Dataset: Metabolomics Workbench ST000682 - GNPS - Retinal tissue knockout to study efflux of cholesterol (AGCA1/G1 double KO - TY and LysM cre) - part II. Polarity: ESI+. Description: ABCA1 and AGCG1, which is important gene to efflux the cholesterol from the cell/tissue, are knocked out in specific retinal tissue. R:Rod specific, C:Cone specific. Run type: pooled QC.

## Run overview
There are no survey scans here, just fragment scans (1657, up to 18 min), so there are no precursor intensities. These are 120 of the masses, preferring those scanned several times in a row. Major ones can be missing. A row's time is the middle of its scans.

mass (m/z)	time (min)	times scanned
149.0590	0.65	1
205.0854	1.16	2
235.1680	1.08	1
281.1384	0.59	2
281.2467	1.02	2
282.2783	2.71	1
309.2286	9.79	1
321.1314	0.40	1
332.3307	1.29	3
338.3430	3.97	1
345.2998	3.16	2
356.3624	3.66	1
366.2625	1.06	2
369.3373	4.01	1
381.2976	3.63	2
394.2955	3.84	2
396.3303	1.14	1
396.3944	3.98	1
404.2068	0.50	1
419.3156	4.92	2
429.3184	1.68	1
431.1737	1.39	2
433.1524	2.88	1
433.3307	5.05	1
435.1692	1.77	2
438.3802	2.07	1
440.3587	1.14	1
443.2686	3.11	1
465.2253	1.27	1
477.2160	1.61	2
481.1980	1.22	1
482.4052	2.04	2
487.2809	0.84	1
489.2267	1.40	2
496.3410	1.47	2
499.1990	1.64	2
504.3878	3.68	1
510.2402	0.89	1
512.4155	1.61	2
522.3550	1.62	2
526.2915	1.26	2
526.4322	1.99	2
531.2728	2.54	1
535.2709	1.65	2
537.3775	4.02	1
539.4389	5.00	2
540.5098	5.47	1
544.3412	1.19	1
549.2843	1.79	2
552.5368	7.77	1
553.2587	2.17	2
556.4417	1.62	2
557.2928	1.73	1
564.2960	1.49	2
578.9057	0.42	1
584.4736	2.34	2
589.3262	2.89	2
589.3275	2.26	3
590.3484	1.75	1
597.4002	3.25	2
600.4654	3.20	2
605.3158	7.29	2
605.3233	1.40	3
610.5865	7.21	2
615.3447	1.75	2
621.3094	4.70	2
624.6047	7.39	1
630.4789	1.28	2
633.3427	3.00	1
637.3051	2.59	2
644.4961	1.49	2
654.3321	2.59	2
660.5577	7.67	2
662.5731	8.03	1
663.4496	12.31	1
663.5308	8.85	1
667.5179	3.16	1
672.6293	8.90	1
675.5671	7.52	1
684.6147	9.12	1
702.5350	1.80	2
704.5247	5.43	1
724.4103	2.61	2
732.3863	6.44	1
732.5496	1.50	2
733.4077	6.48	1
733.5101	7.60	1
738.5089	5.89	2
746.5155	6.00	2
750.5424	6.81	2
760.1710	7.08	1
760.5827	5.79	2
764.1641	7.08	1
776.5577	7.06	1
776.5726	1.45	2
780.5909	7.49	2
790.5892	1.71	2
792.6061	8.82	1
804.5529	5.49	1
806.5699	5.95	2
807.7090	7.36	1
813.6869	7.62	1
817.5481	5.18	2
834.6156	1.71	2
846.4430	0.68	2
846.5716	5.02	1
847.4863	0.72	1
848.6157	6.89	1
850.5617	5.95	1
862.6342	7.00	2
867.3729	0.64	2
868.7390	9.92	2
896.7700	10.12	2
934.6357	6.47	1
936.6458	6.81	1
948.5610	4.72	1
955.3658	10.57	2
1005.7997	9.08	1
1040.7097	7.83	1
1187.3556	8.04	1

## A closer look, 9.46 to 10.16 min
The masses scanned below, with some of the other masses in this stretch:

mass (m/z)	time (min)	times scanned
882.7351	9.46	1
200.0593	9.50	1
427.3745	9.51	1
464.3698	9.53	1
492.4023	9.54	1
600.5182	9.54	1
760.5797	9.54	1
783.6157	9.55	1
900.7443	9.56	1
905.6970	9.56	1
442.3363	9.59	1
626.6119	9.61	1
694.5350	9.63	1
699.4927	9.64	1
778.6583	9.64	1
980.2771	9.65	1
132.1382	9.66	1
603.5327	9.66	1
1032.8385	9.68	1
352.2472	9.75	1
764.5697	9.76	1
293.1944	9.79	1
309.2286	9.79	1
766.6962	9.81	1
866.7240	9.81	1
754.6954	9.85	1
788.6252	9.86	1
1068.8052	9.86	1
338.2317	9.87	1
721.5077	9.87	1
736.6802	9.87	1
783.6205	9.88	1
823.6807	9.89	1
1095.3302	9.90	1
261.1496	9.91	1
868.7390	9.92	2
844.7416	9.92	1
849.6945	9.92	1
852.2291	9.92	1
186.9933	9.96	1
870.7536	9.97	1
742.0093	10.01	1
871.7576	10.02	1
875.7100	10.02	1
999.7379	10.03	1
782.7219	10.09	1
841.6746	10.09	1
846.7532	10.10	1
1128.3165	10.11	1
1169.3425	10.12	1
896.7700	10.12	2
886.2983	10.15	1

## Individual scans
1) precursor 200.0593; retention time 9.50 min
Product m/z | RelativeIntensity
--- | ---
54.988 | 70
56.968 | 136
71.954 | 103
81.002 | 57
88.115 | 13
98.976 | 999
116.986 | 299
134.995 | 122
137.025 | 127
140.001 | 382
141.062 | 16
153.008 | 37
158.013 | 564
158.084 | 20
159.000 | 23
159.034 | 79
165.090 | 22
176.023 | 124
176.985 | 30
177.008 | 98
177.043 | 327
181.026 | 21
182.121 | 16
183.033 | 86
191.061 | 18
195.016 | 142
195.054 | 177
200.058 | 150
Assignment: Probably not a sample metabolite as such: calcium adduct ion, CaC7H14NO3+.

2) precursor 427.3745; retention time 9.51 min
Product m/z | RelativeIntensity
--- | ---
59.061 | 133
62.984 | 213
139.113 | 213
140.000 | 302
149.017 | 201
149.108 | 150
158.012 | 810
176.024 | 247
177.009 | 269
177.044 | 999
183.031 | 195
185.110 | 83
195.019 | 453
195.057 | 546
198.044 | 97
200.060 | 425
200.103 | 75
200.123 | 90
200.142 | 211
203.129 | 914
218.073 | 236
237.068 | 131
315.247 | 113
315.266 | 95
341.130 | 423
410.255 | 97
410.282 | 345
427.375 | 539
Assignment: Fragments with one fitting formula: 59.061 C2H7N2+.

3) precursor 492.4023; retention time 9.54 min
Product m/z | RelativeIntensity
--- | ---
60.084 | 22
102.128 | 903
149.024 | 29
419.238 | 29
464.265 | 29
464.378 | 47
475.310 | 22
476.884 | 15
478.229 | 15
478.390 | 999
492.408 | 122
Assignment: Best ion formula, uncertain: C30H54NO4+.
Fragment ions:
102.128 C6H16N+
478.390 C29H52NO4+ (loss of CH2)
492.408 C30H54NO4+ precursor

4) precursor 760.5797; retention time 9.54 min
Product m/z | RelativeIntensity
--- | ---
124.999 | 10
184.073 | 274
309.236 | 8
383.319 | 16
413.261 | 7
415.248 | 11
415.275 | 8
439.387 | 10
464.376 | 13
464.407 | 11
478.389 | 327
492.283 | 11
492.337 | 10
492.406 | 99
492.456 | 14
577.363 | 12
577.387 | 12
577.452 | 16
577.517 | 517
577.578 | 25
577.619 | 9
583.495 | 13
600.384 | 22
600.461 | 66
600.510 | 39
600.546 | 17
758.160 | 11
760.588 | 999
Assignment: Probably PC 34:1, C42H82NO8P, as [M+H]+. A better scan would help confirm this.
Fragment ions:
184.073 C5H15NO4P+
478.389 C29H52NO4+
492.406 C30H54NO4+
577.517 C37H69O4+
600.461 C30H67NO8P+
600.510 C35H71NO4P+
760.588 C42H83NO8P+ precursor

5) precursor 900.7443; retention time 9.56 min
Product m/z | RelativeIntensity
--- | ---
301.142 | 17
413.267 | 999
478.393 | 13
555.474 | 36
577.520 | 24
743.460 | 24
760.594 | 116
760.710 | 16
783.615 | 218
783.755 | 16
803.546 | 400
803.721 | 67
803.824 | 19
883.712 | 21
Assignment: The ion is C59H98NO5+. Likely class: Glycerolipids. A better scan would help confirm this.
Fragment ions:
413.267 C26H37O4+
783.615 C52H81NO4+•

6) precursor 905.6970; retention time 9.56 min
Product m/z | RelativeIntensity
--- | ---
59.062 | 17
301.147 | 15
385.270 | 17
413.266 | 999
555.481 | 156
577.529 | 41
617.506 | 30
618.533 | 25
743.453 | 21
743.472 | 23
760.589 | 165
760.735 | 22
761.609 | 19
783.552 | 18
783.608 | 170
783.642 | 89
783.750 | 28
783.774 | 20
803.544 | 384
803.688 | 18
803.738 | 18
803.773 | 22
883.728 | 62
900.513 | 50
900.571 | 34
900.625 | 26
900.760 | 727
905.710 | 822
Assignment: The ion is C59H94NaO5+. Another ion of the same compound would help confirm this.

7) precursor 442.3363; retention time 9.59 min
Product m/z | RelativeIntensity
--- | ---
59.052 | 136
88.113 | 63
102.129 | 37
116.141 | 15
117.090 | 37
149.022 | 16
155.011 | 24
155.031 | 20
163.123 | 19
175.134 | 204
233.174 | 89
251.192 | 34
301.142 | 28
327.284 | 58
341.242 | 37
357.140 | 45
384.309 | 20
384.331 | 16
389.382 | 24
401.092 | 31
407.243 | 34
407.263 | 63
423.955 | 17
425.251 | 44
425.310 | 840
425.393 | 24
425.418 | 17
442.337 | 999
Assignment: Losses from the precursor: NH3 to 425.310. Fragments with one fitting formula: 88.113 C5H14N+.

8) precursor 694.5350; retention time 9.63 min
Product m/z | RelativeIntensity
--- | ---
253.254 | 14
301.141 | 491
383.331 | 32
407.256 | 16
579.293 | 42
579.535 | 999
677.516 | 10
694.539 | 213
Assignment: The ion is C37H77NO8P+.

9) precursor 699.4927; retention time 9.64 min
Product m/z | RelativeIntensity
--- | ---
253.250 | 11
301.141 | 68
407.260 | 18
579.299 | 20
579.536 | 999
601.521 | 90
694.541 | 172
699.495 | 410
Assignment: Ion C37H73NaO8P+, likely [M+Na]+ of C37H73O8P; structure open. Likely class: Glycerophospholipids.
Fragment ions:
579.536 C35H72NaO4+
601.521 C37H70NaO4+ (loss of H3PO4)
699.495 C37H73NaO8P+ precursor

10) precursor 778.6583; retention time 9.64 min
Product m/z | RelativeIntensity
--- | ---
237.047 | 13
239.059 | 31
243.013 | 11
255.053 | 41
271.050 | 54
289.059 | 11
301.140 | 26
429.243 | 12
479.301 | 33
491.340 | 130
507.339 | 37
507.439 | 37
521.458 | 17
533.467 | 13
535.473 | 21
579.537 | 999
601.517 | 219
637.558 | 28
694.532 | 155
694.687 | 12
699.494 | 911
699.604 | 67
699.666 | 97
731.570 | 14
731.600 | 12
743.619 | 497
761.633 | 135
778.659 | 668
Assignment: Losses from the precursor: NH3 to 761.633, H2O + NH3 to 743.619.

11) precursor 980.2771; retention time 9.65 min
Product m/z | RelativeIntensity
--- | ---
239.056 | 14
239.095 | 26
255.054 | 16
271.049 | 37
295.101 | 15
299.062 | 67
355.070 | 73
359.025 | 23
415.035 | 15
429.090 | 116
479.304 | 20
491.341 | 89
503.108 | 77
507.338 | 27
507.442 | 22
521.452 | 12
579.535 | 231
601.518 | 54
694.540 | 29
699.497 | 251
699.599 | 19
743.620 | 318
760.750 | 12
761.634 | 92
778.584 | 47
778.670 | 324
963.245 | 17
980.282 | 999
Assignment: Reads as siloxane background ion. A better scan would help confirm this.

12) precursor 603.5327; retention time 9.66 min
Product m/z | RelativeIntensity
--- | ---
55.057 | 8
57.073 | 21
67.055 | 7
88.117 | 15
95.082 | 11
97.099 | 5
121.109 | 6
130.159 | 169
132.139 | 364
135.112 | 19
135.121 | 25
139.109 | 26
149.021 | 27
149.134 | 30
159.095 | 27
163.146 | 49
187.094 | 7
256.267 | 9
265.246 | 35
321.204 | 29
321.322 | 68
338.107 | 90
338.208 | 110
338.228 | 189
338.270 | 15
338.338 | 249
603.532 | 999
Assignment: Fragments with one fitting formula: 135.112 C5H15N2O2+, 132.139 C7H18NO+, 130.159 C8H20N+.

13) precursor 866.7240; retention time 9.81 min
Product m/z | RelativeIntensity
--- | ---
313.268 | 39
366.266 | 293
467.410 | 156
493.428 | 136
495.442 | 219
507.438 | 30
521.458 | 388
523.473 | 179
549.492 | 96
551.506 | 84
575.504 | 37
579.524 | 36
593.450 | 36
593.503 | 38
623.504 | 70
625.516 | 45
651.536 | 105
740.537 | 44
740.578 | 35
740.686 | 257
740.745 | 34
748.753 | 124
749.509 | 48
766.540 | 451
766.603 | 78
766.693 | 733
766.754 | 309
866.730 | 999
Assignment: Best ion formula, uncertain: C55H96NO6+. Likely class: Glycerolipids.
Fragment ions:
366.266 C21H36NO4+
467.410 C29H55O4+
493.428 C31H57O4+
495.442 C31H59O4+
521.458 C33H61O4+
523.473 C33H63O4+
551.506 C35H67O4+
575.504 C37H67O4+
623.504 C41H67O4+
625.516 C41H69O4+
651.536 C43H71O4+
766.603 C48H80NO6+
766.693 C47H92NO6+
866.730 C55H96NO6+ precursor

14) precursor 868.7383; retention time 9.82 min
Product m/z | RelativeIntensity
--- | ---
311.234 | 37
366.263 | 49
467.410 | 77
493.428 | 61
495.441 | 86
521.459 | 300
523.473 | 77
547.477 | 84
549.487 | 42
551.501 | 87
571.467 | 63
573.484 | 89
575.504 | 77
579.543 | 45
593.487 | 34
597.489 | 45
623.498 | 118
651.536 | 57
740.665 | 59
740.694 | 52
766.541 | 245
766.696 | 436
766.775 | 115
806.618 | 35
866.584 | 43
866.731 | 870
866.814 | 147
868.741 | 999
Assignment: Best ion formula, uncertain: C55H98NO6+.

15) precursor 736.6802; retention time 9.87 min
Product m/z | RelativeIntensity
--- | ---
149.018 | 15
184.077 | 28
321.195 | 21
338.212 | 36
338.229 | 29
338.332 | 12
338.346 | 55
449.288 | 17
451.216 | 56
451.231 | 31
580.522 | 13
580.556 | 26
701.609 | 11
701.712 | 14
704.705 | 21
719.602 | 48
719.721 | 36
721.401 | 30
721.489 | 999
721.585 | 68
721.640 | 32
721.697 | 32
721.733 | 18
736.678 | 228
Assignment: Best ion formula, uncertain: C46H90NO5+. Another ion of the same compound would help confirm this. Some main peaks are unassigned, so the spectrum may be mixed.

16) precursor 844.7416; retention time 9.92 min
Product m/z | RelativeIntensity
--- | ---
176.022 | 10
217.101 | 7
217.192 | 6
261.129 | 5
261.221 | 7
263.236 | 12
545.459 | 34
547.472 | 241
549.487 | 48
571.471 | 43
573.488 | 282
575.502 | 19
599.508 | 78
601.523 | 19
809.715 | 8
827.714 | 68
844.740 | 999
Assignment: [M+NH4]+ of TG 50:4, C53H94O6 (rule-based lipid annotation).
Fragment ions:
263.236 C18H31O+
545.459 C35H61O4+
547.472 C35H63O4+
549.487 C35H65O4+
571.471 C37H63O4+
573.488 C37H65O4+
575.502 C37H67O4+
599.508 C39H67O4+
601.523 C39H69O4+
827.714 C53H95O6+ (loss of NH3)
844.740 C53H98NO6+ precursor

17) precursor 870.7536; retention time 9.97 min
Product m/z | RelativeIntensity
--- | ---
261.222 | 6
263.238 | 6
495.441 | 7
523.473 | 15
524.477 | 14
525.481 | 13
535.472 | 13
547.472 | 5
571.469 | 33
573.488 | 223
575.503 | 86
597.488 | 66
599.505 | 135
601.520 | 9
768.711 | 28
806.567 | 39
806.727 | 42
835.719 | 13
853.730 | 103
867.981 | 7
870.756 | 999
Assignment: Lipid: TG 52:5 (C55H96O6, [M+NH4]+).
Fragment ions:
523.473 C33H63O4+
535.472 C34H63O4+
573.488 C37H65O4+
575.503 C37H67O4+
597.488 C39H65O4+
599.505 C39H67O4+
768.711 C47H94NO6+
806.727 C50H96NO6+ (loss of C5H4)
835.719 C55H95O5+ (loss of H2O + NH3)
853.730 C55H97O6+ (loss of NH3)
870.756 C55H100NO6+ precursor

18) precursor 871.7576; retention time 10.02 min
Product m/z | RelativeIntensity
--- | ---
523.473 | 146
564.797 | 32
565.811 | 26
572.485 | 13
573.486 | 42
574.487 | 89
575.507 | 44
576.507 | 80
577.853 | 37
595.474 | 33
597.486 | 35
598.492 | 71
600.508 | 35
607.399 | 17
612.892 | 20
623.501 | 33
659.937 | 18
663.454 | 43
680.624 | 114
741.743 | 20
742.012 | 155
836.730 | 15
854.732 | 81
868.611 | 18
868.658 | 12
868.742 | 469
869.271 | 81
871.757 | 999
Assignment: Best ion formula, uncertain: C55H100NO6+. What was isolated is the M+1 isotope of that ion.

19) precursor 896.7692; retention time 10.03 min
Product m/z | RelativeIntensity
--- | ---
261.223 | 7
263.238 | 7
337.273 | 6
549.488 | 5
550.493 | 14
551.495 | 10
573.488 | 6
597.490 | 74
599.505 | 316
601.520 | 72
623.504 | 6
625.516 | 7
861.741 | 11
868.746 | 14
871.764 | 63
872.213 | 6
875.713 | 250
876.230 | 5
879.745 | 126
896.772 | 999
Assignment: triacylglycerol; TG 54:6; C57H98O6; [M+NH4]+.
Fragment ions:
597.490 C39H65O4+
599.505 C39H67O4+
601.520 C39H69O4+
868.746 C55H98NO6+ (loss of C2H4)
871.764 C55H101NO6+•
879.745 C57H99O6+ (loss of NH3)
896.772 C57H102NO6+ precursor

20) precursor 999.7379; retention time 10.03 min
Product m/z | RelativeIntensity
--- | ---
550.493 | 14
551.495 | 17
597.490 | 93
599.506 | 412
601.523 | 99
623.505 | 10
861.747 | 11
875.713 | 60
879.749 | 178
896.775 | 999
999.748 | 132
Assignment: Best ion formula, uncertain: C65H100NaO6+. Another ion of the same compound would help confirm this. Some main peaks are unassigned, so the spectrum may be mixed.

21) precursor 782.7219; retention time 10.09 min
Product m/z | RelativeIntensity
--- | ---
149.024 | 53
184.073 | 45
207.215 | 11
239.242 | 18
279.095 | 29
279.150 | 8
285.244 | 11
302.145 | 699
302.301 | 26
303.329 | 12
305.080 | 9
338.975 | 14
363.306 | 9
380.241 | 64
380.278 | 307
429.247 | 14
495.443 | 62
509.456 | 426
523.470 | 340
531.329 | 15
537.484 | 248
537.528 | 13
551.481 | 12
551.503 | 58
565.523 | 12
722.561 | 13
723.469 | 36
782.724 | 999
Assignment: The ion is C48H96NO6+. Likely class: Glycerolipids.
Fragment ions:
149.024 C8H5O3+
380.278 C22H38NO4+
495.443 C31H59O4+
509.456 C32H61O4+
523.470 C33H63O4+
551.503 C35H67O4+
782.724 C48H96NO6+ precursor

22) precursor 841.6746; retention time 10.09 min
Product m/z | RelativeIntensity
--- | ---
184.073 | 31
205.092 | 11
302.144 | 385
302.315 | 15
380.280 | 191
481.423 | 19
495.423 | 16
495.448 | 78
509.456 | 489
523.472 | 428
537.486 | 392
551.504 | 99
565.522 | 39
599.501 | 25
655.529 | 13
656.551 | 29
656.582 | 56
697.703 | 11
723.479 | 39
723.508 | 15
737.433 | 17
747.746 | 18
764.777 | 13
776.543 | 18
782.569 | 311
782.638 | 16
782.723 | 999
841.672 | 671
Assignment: Best ion formula, uncertain: C51H94KO6+. Another ion of the same compound would help confirm this.
Fragment ions:
302.144 C20H23K+•
509.456 C32H61O4+
523.472 C33H63O4+
537.486 C34H65O4+
551.504 C35H67O4+
841.672 C51H94KO6+ precursor

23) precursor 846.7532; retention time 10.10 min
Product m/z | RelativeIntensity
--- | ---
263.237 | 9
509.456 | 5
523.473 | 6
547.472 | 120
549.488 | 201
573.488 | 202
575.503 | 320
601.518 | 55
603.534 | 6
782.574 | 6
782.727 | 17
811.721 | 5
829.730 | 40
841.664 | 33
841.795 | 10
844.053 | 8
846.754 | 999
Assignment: triacylglycerol; TG 50:3; C53H96O6; [M+NH4]+.
Fragment ions:
547.472 C35H63O4+
549.488 C35H65O4+
573.488 C37H65O4+
575.503 C37H67O4+
601.518 C39H69O4+
782.727 C48H96NO6+ (loss of C5H4)
829.730 C53H97O6+ (loss of NH3)
846.754 C53H100NO6+ precursor

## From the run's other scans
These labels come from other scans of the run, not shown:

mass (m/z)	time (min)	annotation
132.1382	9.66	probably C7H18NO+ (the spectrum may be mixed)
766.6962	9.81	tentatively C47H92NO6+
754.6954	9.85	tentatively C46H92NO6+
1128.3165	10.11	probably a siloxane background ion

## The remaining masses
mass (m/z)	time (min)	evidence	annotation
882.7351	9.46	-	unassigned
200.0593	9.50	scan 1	probably a calcium adduct ion
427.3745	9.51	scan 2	unassigned
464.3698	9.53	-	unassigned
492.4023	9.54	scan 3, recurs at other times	tentatively C30H54NO4+ (perhaps background, or a peak's tail)
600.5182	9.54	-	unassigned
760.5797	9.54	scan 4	likely PC 34:1, C42H82NO8P [M+H]+
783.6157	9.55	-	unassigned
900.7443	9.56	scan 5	probably C59H98NO5+
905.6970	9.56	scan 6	probably C59H94NaO5+
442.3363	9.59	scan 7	unassigned
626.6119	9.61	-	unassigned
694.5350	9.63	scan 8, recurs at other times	probably C37H77NO8P+ (perhaps background, or a peak's tail)
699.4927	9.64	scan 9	probably C37H73O8P [M+Na]+
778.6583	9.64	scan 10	unassigned
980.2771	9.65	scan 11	probably a siloxane background ion
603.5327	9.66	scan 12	unassigned
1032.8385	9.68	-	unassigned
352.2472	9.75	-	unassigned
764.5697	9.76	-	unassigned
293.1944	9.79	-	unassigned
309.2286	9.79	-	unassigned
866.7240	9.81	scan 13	tentatively C55H96NO6+
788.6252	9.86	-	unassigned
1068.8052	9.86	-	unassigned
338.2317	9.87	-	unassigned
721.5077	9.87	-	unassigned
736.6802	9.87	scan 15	tentatively C46H90NO5+ (the spectrum may be mixed)
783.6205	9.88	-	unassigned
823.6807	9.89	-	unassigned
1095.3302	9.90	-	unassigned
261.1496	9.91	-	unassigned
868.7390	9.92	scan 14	tentatively C55H98NO6+
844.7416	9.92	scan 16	TG 50:4, C53H94O6 [M+NH4]+
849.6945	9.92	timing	probably [M+Na]+ of the molecule that gives 844.7416 (TG 50:4)
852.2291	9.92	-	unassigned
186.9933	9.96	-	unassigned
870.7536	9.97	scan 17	TG 52:5, C55H96O6 [M+NH4]+
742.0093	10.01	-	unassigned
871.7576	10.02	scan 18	perhaps an isotope peak of C55H100NO6+
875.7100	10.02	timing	probably [M+Na]+ of the molecule that gives 870.7536 (TG 52:5)
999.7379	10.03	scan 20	tentatively C65H100NaO6+ (the spectrum may be mixed)
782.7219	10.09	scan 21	C48H96NO6+
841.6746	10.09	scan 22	tentatively C51H94KO6+
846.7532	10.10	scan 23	TG 50:3, C53H96O6 [M+NH4]+
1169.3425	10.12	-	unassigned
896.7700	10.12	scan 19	TG 54:6, C57H98O6 [M+NH4]+
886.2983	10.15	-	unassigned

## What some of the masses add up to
- At 9.92 min, 2 masses probably come from one molecule, TG 50:4 (C53H94O6): 844.7416 [M+NH4]+ and 849.6945 [M+Na]+.
- At 9.97 min, 2 masses probably come from one molecule, TG 52:5 (C55H96O6): 870.7536 [M+NH4]+ and 875.7100 [M+Na]+.